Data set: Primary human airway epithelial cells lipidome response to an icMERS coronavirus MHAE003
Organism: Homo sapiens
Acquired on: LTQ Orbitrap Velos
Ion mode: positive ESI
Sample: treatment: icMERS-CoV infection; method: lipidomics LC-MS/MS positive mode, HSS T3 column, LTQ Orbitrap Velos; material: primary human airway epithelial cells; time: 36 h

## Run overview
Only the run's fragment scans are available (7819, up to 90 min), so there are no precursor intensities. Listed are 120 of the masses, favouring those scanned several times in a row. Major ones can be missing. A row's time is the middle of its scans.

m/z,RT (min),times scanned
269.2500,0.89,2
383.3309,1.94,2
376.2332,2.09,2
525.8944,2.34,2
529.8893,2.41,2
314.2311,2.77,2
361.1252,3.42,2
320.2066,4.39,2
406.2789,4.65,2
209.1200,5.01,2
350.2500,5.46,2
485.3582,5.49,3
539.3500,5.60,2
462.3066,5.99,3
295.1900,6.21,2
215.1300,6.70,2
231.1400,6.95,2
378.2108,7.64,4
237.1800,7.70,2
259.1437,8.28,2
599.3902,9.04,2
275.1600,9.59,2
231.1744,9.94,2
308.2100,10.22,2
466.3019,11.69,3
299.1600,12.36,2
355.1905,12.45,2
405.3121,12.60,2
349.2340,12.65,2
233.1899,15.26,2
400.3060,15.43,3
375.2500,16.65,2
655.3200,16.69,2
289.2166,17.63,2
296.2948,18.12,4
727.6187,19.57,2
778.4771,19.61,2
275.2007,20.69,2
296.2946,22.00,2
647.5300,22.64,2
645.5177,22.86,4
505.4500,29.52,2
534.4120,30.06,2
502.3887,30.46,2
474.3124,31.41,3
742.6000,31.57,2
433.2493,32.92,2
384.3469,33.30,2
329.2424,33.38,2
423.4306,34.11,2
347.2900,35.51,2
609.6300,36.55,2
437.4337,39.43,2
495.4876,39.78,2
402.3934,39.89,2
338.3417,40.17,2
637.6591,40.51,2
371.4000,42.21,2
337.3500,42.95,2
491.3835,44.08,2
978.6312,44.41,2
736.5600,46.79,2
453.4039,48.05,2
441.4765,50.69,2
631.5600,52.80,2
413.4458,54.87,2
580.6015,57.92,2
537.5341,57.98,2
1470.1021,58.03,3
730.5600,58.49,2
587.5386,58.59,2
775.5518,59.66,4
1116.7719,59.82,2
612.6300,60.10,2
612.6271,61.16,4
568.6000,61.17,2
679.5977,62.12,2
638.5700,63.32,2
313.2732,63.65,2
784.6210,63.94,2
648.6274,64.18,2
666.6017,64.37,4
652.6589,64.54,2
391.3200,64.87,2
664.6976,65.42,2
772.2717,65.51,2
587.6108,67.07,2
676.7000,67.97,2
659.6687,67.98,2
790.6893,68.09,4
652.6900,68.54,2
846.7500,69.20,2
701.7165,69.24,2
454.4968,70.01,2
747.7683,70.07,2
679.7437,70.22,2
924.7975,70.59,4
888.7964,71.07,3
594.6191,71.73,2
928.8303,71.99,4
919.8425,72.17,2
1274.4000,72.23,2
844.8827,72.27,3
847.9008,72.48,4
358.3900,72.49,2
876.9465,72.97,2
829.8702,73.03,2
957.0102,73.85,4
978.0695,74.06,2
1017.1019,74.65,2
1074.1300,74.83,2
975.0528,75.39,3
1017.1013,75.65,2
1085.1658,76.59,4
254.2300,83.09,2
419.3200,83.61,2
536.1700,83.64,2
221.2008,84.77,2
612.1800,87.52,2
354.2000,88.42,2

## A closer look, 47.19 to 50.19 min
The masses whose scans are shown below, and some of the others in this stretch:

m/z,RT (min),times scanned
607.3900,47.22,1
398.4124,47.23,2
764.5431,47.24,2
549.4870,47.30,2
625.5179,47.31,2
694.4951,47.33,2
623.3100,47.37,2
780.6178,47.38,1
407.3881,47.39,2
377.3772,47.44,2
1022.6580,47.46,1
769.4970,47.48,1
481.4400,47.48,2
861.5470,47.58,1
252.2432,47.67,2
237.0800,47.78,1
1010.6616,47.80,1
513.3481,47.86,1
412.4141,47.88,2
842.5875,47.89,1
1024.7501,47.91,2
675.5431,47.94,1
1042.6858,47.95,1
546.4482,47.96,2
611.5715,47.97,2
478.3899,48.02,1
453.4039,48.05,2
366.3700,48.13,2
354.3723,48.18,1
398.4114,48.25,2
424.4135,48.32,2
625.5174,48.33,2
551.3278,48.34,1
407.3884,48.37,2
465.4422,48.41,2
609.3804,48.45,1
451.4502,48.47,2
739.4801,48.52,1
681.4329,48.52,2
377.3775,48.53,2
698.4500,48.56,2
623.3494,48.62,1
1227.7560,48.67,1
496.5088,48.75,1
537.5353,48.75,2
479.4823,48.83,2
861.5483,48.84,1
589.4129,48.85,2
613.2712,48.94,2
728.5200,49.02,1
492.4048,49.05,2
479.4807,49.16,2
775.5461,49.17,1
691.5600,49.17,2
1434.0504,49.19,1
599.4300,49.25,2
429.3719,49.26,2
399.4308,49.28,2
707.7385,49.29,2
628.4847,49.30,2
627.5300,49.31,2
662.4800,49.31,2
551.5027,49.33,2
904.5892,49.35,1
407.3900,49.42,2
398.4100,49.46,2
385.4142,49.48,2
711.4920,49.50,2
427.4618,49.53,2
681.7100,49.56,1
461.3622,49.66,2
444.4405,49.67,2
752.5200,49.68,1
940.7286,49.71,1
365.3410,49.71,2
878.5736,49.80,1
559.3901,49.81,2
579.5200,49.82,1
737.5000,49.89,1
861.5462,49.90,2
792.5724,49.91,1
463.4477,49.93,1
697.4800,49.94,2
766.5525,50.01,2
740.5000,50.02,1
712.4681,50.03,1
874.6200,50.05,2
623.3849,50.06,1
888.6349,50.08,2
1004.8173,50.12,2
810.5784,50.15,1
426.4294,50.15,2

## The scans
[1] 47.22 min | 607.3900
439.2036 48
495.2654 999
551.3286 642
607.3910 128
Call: Ion formula probably C38H56O4P+.
Fragment ions: m/z 607.3910 precursor; m/z 551.3286 C34H48O4P+ loss of C4H8; m/z 495.2654 C30H40O4P+; m/z 439.2036 C26H32O4P+
Chance of each structure for C38H55O4P [M+H]+: CC(C)(C)c1ccc(OP(=O)(Oc2ccc(C(C)(C)C)cc2C(C)(C)C)Oc2ccc(C(C)(C)C)cc2C(C)(C)C)cc1 (in silico), p=14%; other, p=86%

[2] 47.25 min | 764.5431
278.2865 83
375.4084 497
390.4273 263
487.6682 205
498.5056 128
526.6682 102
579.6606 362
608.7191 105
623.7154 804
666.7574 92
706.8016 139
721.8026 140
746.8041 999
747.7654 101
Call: Ion formula probably C40H79NO10P+. Some main peaks are unassigned, so the spectrum may be mixed.

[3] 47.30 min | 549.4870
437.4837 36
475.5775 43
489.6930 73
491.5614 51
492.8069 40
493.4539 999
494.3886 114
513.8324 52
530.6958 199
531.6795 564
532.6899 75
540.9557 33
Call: Composition C35H65O4+; not identified further. This scan alone may not settle the call.

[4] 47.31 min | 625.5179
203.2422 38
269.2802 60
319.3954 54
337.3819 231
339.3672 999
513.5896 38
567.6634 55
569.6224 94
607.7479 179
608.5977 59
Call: Composition C41H69O4+; not identified further. This scan alone may not settle the call. Some main peaks are unassigned, so the spectrum may be mixed.

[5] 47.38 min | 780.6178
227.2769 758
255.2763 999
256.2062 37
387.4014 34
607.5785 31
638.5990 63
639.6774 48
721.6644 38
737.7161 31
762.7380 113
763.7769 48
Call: Ion formula probably C42H86NO11+. This scan alone may not settle the call. Some main peaks are unassigned, so the spectrum may be mixed.

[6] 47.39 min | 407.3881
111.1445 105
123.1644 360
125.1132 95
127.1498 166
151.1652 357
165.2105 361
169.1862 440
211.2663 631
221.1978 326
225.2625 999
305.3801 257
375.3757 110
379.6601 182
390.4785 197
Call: Composition C27H51O2+; not identified further. This scan alone may not settle the call. Some main peaks are unassigned, so the spectrum may be mixed.

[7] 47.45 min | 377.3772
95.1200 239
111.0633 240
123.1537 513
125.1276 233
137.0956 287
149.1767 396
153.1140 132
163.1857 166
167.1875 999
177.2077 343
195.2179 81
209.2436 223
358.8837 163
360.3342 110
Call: Ion formula probably C26H49O+. This scan alone may not settle the call. Some main peaks are unassigned, so the spectrum may be mixed.

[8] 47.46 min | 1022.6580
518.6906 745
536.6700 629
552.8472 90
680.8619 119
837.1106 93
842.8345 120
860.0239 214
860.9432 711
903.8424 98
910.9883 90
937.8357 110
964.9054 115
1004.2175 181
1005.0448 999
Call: Ion formula probably C52H96NO18+. This scan alone may not settle the call.

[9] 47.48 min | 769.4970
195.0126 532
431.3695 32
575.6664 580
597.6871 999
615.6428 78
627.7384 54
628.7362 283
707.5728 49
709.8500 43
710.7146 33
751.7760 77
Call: Ion formula probably C40H75NaO10P+. This ion alone may not settle the call. Some main peaks are unassigned, so the spectrum may be mixed.

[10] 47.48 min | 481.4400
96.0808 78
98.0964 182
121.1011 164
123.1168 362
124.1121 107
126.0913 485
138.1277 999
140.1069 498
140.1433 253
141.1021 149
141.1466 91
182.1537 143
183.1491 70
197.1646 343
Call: Low-mass fragments fit 140.1433 C9H18N+, 138.1277 C9H16N+, 124.1121 C8H14N+, 123.1168 C9H15+, 121.1011 C9H13+, 98.0964 C6H12N+, 96.0808 C6H10N+. No formula scored well. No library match.

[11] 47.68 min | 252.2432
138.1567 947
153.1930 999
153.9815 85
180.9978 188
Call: Composition C15H30N3+; not identified further. This scan alone may not settle the call. Some main peaks are unassigned, so the spectrum may be mixed.

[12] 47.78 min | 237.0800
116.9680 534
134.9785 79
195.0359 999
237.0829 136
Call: Likely inorganic or metal-containing ion.

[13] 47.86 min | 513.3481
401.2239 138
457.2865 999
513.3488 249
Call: Ion formula probably C32H50O3P+.
Fragment ions: m/z 513.3488 precursor; m/z 457.2865 C28H42O3P+ loss of C4H8; m/z 401.2239 C24H34O3P+
Chance of each structure for C32H49O3P [M+H]+: CC(C)COp1oc2c(C(C)(C)C)cc(C(C)(C)C)cc2c2cc(C(C)(C)C)cc(C(C)(C)C)c2o1, p=12%; CCCCOp1oc2c(C(C)(C)C)cc(C(C)(C)C)cc2c2cc(C(C)(C)C)cc(C(C)(C)C)c2o1 (in silico), p=8%; CC(C)COp1oc2c(CC(C)C)cc(CC(C)C)cc2c2cc(CC(C)C)cc(CC(C)C)c2o1, p=4%; other, p=76%

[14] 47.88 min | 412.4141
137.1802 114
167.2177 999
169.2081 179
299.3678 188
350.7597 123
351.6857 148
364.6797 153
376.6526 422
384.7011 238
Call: Ion formula probably C26H54NO2+. Some main peaks are unassigned, so the spectrum may be mixed.

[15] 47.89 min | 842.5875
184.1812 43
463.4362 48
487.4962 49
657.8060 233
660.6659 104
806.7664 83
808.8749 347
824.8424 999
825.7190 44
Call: Ion formula probably C46H85NO10P+. This scan alone may not settle the call. Some main peaks are unassigned, so the spectrum may be mixed.

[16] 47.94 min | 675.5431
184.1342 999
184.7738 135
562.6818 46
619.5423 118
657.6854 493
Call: Ion formula probably C37H76N2O6P+.
Fragment ions: m/z 619.5423 C36H76O5P+ loss of CN2O; m/z 184.1342 C10H18NO2+

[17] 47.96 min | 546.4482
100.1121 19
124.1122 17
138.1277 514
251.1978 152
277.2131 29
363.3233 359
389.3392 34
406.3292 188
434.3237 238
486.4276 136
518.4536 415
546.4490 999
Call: Losses from the precursor: CO to 518.4536, C2H4O2 to 486.4276. Low-mass fragments fit 138.1277 C9H16N+. No formula scored well. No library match.

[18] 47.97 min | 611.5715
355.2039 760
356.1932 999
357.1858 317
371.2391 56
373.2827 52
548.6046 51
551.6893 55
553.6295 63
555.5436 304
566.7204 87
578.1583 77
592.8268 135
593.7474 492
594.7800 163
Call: Likely siloxane background ion. This scan alone may not settle the call.

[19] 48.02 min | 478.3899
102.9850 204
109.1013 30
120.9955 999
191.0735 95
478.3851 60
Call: Candidate ion formulas, none certain: C26H56NO4S+ 0.13. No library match.

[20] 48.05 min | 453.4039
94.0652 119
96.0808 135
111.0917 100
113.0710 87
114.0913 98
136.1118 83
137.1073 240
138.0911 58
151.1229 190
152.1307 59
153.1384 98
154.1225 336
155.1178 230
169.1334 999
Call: Likely formula C27H52N2O3 ([M+H]+, ion C27H53N2O3+). Likely class: Fatty Acyls.
Fragment ions: m/z 169.1334 C9H17N2O+; m/z 155.1178 C8H15N2O+; m/z 154.1225 C9H16NO+; m/z 153.1384 C9H17N2+; m/z 151.1229 C9H15N2+; m/z 138.0911 C8H12NO+; m/z 137.1073 C8H13N2+; m/z 136.1118 C9H14N+; m/z 114.0913 C6H12NO+; m/z 113.0710 C5H9N2O+; m/z 111.0917 C6H11N2+; m/z 96.0808 C6H10N+; m/z 94.0652 C6H8N+

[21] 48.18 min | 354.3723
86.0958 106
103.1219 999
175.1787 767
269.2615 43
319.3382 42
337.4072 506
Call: Low-mass fragments fit 103.1219 C5H15N2+, 86.0958 C5H12N+. No formula scored well. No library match.

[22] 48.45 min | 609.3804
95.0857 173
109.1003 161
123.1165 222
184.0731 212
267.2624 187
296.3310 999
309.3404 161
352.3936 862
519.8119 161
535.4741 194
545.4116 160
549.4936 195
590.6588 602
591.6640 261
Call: Low-mass fragments fit 123.1165 C9H15+, 95.0857 C7H11+. No formula scored well. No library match.

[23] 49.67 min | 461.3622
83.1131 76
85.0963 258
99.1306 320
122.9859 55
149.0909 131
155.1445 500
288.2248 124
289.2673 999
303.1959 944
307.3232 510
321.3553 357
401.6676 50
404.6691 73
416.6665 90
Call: Composition C29H49O4+; not identified further. This scan alone may not settle the call. Some main peaks are unassigned, so the spectrum may be mixed.

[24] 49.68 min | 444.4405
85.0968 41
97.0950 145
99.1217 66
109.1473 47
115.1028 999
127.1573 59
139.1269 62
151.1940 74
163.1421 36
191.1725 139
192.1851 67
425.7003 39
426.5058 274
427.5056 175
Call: Ion formula probably C27H58NO3+. Some main peaks are unassigned, so the spectrum may be mixed.

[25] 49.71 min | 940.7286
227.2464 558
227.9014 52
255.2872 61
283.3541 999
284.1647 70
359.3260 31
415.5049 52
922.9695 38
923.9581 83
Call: Composition C50H102NO14+; not identified further. This scan alone may not settle the call. Some main peaks are unassigned, so the spectrum may be mixed.

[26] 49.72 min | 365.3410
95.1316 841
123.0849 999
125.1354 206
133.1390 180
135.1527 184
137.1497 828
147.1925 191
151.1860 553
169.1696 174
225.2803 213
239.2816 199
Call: Composition C24H45O2+; not identified further. This scan alone may not settle the call. Some main peaks are unassigned, so the spectrum may be mixed.

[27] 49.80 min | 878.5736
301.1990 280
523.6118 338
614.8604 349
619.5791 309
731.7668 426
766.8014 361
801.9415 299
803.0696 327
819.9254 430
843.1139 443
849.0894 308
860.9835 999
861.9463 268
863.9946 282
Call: Ion formula probably C45H85NO13P+. Some main peaks are unassigned, so the spectrum may be mixed.

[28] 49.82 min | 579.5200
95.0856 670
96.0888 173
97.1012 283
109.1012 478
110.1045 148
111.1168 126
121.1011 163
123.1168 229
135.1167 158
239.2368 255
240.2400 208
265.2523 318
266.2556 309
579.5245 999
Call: Low-mass fragments fit 135.1167 C10H15+, 123.1168 C9H15+, 121.1011 C9H13+, 111.1168 C8H15+, 109.1012 C8H13+, 97.1012 C7H13+, 95.0856 C7H11+. No formula scored well. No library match.

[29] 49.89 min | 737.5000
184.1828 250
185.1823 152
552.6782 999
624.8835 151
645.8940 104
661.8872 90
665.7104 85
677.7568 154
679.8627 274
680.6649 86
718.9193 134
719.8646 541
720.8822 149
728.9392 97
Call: Ion formula probably C37H74N2O10P+. This scan alone may not settle the call. Some main peaks are unassigned, so the spectrum may be mixed.

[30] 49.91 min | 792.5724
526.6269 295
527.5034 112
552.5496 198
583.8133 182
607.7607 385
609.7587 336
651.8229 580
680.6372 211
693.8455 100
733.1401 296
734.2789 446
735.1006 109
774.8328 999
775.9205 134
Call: Ion formula probably C42H83NO10P+. Some main peaks are unassigned, so the spectrum may be mixed.

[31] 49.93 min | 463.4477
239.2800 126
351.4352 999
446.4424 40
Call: Ion formula probably C27H55N6+. This scan alone may not settle the call. Some main peaks are unassigned, so the spectrum may be mixed.

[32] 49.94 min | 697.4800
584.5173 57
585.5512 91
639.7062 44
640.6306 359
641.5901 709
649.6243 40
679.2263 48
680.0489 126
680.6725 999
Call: Ion formula probably C37H71NaO8P+. This ion alone may not settle the call. Some main peaks are unassigned, so the spectrum may be mixed.

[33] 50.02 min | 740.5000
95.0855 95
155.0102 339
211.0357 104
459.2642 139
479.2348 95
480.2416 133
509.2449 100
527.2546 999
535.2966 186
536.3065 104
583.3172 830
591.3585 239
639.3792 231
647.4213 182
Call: Low-mass fragments fit 95.0855 C7H11+. No formula scored well. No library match.

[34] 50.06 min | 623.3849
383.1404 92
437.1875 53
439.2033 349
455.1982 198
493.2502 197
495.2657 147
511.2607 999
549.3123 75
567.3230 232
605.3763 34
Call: Losses from the precursor: C4H8 to 567.3230. Candidate ion formulas, none certain: C45H51O2+ 0.38; C38H56O5P+ 0.27. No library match.

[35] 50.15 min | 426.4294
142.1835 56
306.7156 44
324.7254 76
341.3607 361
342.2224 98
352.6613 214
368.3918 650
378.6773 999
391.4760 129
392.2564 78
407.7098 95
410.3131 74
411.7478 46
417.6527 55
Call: Composition C27H56NO2+; not identified further. This scan alone may not settle the call. Some main peaks are unassigned, so the spectrum may be mixed.

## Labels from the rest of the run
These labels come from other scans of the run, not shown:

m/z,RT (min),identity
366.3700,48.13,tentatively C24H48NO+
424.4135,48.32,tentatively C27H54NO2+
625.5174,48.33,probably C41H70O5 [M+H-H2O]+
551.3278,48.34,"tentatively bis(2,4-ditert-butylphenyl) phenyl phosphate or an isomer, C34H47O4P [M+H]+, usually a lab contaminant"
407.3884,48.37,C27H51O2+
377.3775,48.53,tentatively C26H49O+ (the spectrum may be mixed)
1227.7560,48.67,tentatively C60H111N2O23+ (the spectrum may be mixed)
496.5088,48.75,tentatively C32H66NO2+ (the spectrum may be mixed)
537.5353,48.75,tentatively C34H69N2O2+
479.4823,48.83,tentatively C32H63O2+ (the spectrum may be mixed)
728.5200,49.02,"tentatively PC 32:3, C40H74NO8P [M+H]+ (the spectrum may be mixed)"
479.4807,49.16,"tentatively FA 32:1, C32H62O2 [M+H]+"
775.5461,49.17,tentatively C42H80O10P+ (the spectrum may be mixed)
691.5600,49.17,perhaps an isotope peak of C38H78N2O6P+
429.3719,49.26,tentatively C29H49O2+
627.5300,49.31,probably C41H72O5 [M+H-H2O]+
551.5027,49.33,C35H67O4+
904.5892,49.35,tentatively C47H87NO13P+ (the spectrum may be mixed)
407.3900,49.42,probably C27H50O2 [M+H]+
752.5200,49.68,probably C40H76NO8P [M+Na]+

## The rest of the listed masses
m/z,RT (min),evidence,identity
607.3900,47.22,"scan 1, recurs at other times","tentatively C38H56O4P+ (perhaps background, or a peak's tail)"
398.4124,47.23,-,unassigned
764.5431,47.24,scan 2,tentatively C40H79NO10P+ (the spectrum may be mixed)
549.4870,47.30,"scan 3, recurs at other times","probably C35H65O4+ (perhaps background, or a peak's tail)"
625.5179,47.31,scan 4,probably C41H69O4+ (the spectrum may be mixed)
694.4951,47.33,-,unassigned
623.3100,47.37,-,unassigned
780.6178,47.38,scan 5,tentatively C42H86NO11+ (the spectrum may be mixed)
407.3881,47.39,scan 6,probably C27H51O2+ (the spectrum may be mixed)
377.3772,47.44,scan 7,tentatively C26H49O+ (the spectrum may be mixed)
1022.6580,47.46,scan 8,tentatively C52H96NO18+
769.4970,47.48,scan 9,tentatively C40H75NaO10P+ (the spectrum may be mixed)
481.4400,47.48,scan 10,unassigned
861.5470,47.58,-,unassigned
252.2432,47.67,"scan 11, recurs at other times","probably C15H30N3+ (the spectrum may be mixed) (perhaps background, or a peak's tail)"
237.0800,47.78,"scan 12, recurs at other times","probably an inorganic or metal-containing ion (perhaps background, or a peak's tail)"
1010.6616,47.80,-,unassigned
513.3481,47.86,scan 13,tentatively C32H50O3P+
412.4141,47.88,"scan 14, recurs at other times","tentatively C26H54NO2+ (the spectrum may be mixed) (perhaps background, or a peak's tail)"
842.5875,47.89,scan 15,tentatively C46H85NO10P+ (the spectrum may be mixed)
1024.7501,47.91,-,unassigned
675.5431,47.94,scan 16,tentatively C37H76N2O6P+
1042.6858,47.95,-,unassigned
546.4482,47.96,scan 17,unassigned
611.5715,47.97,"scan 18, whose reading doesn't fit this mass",unassigned
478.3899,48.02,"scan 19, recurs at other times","unassigned (perhaps background, or a peak's tail)"
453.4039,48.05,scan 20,probably C27H52N2O3 [M+H]+
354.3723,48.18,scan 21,unassigned
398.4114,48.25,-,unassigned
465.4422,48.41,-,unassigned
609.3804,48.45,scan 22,unassigned
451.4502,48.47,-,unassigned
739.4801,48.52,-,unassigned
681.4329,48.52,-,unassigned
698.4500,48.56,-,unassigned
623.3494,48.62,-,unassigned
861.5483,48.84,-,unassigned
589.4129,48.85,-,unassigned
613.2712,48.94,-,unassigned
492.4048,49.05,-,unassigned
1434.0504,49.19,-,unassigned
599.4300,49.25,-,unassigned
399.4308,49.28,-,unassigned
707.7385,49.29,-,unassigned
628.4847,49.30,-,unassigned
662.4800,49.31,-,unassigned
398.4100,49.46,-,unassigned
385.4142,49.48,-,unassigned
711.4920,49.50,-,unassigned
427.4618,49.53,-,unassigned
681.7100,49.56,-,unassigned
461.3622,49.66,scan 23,probably C29H49O4+ (the spectrum may be mixed)
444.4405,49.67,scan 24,tentatively C27H58NO3+ (the spectrum may be mixed)
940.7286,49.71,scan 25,probably C50H102NO14+ (the spectrum may be mixed)
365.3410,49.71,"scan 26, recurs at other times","probably C24H45O2+ (the spectrum may be mixed) (perhaps background, or a peak's tail)"
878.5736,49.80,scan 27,tentatively C45H85NO13P+ (the spectrum may be mixed)
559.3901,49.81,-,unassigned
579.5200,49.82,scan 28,unassigned
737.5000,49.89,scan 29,tentatively C37H74N2O10P+ (the spectrum may be mixed)
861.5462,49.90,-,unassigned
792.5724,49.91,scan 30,tentatively C42H83NO10P+ (the spectrum may be mixed)
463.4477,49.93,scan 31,tentatively C27H55N6+ (the spectrum may be mixed)
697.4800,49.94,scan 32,tentatively C37H71NaO8P+ (the spectrum may be mixed)
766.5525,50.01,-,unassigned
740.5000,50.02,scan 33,unassigned
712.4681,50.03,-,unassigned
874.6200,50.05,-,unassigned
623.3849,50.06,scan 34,unassigned
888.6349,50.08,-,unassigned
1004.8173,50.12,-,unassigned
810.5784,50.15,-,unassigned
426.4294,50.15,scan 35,probably C27H56NO2+ (the spectrum may be mixed)